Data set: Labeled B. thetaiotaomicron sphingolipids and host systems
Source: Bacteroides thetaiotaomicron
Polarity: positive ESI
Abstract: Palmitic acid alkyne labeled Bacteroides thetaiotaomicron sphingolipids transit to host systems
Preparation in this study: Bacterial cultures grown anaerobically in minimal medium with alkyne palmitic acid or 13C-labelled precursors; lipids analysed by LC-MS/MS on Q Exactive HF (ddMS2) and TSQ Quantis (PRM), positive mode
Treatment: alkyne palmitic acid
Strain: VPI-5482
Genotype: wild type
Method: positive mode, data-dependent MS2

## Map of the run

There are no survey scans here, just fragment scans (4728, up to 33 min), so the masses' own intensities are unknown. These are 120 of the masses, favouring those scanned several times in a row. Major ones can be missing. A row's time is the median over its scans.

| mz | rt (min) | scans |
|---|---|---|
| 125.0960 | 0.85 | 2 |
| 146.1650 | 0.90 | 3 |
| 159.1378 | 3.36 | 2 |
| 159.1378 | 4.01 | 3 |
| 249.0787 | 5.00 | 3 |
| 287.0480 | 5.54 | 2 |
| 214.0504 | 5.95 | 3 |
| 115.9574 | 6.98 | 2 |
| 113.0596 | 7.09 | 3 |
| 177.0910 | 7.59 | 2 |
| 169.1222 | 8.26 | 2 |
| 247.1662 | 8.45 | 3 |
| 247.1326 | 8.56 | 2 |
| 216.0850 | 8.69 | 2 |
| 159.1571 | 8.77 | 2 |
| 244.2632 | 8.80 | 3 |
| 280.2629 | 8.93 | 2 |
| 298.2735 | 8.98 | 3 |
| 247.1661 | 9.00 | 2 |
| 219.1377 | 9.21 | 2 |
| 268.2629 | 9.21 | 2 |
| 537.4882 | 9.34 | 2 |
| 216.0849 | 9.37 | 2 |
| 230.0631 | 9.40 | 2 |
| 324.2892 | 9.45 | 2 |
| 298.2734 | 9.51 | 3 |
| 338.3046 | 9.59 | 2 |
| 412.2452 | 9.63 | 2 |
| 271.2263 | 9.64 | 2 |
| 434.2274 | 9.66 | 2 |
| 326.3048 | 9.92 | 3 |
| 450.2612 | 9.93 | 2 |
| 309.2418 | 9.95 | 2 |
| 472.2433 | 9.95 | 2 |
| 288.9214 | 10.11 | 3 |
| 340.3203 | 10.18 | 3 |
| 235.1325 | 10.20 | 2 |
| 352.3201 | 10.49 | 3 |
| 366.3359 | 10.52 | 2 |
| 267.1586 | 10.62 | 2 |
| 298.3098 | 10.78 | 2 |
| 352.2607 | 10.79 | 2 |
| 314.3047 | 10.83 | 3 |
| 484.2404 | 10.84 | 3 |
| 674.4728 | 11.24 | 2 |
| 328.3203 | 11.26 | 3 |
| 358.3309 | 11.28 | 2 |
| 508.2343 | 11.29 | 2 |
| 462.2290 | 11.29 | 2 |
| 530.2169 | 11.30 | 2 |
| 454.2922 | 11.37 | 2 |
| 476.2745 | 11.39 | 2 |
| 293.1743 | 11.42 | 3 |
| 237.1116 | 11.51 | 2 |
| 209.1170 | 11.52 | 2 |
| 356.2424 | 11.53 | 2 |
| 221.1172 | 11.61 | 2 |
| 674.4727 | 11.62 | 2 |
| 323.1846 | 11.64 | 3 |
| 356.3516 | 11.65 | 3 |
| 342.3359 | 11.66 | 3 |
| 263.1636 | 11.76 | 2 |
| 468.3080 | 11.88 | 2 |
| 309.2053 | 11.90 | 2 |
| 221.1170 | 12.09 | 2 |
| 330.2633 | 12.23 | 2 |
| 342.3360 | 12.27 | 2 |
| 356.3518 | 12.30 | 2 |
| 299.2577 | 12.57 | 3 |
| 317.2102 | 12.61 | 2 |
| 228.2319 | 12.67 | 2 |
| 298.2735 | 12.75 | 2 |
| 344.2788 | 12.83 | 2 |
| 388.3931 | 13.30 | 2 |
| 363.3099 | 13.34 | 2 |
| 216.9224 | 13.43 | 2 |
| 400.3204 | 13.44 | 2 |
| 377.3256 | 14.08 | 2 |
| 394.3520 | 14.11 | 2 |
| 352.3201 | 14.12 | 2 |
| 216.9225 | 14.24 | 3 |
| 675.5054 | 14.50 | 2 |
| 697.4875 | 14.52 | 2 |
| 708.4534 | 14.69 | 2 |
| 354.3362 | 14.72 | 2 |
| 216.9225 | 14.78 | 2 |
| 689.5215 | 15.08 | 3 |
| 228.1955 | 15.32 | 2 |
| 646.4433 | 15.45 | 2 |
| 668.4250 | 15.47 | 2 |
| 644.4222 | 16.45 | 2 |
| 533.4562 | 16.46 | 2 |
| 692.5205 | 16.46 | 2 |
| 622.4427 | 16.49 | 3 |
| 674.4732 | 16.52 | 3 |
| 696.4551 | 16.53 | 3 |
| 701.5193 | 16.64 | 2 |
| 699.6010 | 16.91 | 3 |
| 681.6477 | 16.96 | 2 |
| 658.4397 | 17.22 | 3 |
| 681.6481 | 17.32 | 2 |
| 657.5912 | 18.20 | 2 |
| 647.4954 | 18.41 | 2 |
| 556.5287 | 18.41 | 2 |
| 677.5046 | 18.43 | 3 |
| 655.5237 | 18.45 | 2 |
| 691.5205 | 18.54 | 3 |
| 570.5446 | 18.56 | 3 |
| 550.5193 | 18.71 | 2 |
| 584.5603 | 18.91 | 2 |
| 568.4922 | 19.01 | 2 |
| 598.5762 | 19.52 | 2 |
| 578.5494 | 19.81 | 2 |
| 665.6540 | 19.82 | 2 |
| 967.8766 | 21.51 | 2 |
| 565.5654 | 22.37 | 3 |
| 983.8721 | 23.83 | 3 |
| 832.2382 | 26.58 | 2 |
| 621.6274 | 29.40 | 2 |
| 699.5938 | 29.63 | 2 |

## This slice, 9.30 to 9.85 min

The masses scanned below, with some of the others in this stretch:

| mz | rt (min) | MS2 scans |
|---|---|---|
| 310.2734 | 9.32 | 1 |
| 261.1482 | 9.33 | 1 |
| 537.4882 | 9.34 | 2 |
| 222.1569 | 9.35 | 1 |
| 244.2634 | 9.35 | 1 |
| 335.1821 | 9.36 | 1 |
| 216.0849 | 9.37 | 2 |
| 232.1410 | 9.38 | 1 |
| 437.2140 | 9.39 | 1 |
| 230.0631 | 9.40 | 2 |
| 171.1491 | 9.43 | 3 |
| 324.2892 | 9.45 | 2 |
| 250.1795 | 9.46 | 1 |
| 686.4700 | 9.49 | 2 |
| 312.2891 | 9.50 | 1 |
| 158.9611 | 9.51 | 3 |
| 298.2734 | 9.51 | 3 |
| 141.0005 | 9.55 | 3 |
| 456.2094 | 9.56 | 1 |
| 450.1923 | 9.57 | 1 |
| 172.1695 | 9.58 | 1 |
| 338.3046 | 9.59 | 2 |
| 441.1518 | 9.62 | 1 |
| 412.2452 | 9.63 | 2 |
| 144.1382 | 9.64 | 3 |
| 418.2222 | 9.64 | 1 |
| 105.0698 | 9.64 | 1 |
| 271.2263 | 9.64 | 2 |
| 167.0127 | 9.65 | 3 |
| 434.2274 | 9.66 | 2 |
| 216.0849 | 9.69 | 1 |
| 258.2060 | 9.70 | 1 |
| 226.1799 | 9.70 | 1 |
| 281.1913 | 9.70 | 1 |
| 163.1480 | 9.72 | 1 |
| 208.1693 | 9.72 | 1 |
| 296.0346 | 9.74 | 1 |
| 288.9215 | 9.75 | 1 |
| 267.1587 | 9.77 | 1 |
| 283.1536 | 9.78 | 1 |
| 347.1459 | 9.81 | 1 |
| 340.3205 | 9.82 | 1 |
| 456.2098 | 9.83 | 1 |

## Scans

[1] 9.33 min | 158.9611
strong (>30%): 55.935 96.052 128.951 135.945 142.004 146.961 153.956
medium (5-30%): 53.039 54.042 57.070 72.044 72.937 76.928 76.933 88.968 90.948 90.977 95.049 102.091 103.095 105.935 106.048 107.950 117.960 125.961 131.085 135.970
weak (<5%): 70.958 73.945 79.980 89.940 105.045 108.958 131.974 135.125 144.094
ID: Likely inorganic or metal-containing ion.

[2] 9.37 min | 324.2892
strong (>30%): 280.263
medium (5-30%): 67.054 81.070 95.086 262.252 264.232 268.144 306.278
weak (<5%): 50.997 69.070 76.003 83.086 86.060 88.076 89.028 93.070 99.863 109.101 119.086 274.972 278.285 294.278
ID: Ion formula C20H38NO2+; adduct and structure open.

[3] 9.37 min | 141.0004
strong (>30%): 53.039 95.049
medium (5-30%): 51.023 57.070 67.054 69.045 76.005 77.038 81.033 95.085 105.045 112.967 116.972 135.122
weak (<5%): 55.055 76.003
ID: Ion formula C6H5O2S+; adduct and structure open. Another ion of the same compound would help confirm this. Much of the strong signal is not assigned to this ion.

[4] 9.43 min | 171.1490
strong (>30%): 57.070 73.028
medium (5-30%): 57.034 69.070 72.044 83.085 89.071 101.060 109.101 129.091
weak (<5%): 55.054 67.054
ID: Tentatively 3-Cyclohexyl-1,1-dimethylurea, CN(C)C(=O)NC1CCCCC1 (C9H18N2O, [M+H]+).
Structure candidates for C9H18N2O [M+H]+, most likely first: 3-Cyclohexyl-1,1-dimethylurea, CN(C)C(=O)NC1CCCCC1 (0.54); N,N,4,4,6-pentamethyl-5,6-dihydro-1,3-oxazin-2-amine, CC1CC(C)(C)N=C(N(C)C)O1 (0.05); not listed (0.41)

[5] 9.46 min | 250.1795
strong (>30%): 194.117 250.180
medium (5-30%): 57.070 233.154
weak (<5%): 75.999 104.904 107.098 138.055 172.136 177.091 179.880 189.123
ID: Neutral losses: C4H8 to 194.117. Assigned product ions: 194.117 C11H16NO2+, 57.070 C4H9+. Tentatively 3,5-ditert-butyl-4-hydroxybenzamide, CC(C)(C)c1cc(C(N)=O)cc(C(C)(C)C)c1O (C15H23NO2, [M+H]+). Likely class: Benzene and substituted derivatives.
Structure candidates for C15H23NO2 [M+H]+, most likely first: 3,5-ditert-butyl-4-hydroxybenzamide, CC(C)(C)c1cc(C(N)=O)cc(C(C)(C)C)c1O (0.60); 2,3-ditert-butyl-4-hydroxybenzamide, CC(C)(C)c1c(O)ccc(C(N)=O)c1C(C)(C)C (0.04); not listed (0.36)

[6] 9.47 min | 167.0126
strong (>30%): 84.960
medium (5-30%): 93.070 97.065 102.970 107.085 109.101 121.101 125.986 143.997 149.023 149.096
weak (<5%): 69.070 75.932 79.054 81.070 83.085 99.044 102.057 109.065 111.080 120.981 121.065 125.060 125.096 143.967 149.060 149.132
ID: Reads as calcium adduct ion (CaC5H7N2O2+).

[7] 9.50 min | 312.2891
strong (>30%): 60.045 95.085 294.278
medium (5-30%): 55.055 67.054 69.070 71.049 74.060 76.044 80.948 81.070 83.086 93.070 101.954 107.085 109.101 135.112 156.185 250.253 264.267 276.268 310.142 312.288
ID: Likely formula C19H37NO2 ([M+H]+, ion C19H38NO2+).

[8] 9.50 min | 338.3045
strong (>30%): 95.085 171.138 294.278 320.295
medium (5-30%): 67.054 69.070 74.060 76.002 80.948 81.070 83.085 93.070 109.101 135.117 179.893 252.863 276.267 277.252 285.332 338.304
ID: Ion formula C21H40NO2+; adduct and structure open.

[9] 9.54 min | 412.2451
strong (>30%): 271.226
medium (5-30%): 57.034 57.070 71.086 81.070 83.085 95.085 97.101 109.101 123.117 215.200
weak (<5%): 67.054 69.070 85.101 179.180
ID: Assigned product ions: 271.226 C16H31O3+, 123.117 C9H15+, 109.101 C8H13+, 97.101 C7H13+, 95.085 C7H11+, 57.070 C4H9+. [M+H]+ of LPE 13:0, C18H38NO7P (rule-based lipid annotation).

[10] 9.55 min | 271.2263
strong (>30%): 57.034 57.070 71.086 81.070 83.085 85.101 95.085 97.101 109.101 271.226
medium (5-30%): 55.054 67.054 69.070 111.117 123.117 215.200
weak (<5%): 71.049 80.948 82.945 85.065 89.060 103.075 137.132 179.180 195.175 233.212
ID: Assigned ions: 71.086 C5H11+, 57.070 C4H9+. Ion formula C16H31O3+; adduct and structure open. Likely class: Glycerolipids.

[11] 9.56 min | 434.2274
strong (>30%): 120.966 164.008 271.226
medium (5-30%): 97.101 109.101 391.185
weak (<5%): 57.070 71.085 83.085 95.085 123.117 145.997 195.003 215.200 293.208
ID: Appears at about the same time as scan 9, and together they fit one molecule, C18H38NO7P, as [M+H]+ there and [M+Na]+ here. Fragments: 271.226 C16H31O3+, 164.008 C2H8NNaO4P+. [M+Na]+ of LPE 13:0, C18H38NO7P.

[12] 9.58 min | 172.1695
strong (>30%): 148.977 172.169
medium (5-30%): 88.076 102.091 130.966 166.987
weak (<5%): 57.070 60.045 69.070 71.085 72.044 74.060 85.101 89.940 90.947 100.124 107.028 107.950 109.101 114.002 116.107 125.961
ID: Neutral losses: C4H8 to 116.107. Likely formula C10H21NO ([M+H]+, ion C10H22NO+).

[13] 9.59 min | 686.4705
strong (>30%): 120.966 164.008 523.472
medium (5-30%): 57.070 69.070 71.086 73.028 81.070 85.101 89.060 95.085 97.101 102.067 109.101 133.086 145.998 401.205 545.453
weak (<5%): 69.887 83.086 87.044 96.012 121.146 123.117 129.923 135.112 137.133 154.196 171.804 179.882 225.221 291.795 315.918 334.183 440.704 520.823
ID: Neutral losses: C2H8NO4P to 545.453. Ion formula C35H70NNaO8P+; adduct and structure open. Likely class: Glycerophospholipids.

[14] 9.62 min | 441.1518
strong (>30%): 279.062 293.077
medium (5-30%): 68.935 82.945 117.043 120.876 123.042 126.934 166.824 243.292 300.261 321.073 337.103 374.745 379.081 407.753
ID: Peaks explained: 337.103 C18H18NaO5+, 321.073 C17H14NaO5+, 293.077 C16H14NaO4+, 279.062 C15H12NaO4+. Best ion formula, uncertain: C22H26NaO8+.

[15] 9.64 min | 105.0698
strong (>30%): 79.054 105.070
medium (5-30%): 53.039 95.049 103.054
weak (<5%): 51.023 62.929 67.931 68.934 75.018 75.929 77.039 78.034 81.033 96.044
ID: Peaks explained: 79.054 C6H7+, 53.039 C4H5+. Ion formula C8H9+; adduct and structure open.

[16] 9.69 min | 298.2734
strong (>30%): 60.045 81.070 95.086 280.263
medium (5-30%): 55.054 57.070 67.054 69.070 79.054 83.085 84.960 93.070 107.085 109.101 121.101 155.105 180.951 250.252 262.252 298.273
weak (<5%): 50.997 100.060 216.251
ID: Assigned product ions: 280.263 C18H34NO+, 95.086 C7H11+, 81.070 C6H9+, 60.045 C2H6NO+. Ion formula C18H36NO2+; adduct and structure open.

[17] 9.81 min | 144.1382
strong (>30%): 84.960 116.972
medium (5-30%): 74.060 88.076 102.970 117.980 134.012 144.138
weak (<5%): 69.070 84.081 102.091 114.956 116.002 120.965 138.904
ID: Best ion formula, uncertain: C8H18NO+. Much of the strong signal is not assigned to this ion.

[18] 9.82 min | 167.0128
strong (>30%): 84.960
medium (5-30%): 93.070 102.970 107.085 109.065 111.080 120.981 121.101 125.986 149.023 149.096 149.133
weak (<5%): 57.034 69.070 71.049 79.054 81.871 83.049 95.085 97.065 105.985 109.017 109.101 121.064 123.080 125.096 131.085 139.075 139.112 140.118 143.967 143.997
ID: Reads as calcium adduct ion (CaC5H7N2O2+).

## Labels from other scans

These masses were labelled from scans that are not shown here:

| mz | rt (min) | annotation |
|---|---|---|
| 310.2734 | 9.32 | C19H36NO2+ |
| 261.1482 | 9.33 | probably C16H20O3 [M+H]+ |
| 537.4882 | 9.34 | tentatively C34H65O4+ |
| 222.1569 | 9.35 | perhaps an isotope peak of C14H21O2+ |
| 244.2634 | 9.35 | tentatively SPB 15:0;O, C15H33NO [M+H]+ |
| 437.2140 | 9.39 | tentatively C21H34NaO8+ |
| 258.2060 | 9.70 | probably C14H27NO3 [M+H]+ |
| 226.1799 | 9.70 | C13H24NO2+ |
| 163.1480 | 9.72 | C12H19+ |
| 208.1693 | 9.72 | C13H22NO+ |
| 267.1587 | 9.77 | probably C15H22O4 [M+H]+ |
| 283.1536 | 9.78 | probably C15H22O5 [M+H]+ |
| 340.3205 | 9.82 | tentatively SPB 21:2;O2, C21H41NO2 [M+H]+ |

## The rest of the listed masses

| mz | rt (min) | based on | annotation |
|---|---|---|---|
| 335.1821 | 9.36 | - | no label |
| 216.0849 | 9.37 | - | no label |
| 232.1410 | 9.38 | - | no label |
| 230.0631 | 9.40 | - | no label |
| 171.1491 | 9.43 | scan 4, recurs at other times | tentatively 3-Cyclohexyl-1,1-dimethylurea, C9H18N2O [M+H]+ (perhaps background, or a peak's tail) |
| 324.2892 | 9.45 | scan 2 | C20H38NO2+ |
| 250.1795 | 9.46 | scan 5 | tentatively 3,5-ditert-butyl-4-hydroxybenzamide, C15H23NO2 [M+H]+, usually a lab contaminant |
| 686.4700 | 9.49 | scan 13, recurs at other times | C35H70NNaO8P+ (perhaps background, or a peak's tail) |
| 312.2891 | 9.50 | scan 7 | probably C19H37NO2 [M+H]+ |
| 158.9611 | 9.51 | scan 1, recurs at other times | probably an inorganic or metal-containing ion (perhaps background, or a peak's tail) |
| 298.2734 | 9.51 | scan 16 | C18H36NO2+ |
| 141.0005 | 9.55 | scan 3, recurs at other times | probably C6H5O2S+ (the spectrum may be mixed) (perhaps background, or a peak's tail) |
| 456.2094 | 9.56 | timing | probably [M+2Na-H]+ of the molecule that gives 412.2452 (LPE 13:0) |
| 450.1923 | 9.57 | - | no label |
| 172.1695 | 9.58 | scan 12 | probably C10H21NO [M+H]+ |
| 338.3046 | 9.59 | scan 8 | C21H40NO2+ |
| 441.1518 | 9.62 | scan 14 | tentatively C22H26NaO8+ |
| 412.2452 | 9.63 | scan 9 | LPE 13:0, C18H38NO7P [M+H]+ |
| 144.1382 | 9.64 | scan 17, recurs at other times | tentatively C8H18NO+ (the spectrum may be mixed) (perhaps background, or a peak's tail) |
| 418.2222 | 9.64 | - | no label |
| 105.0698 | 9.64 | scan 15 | C8H9+ |
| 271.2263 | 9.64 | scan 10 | C16H31O3+ |
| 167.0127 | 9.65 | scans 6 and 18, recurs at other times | probably a calcium adduct ion (perhaps background, or a peak's tail) |
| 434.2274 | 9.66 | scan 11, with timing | probably [M+Na]+ of the molecule that gives 412.2452 (LPE 13:0) |
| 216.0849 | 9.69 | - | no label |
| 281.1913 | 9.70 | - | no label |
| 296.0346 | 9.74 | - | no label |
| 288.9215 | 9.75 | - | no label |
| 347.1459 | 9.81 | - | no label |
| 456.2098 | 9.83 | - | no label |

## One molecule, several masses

- At 9.63 min, 3 masses probably come from one molecule, LPE 13:0 (C18H38NO7P): 412.2452 [M+H]+, 434.2274 [M+Na]+ and 456.2094 [M+2Na-H]+.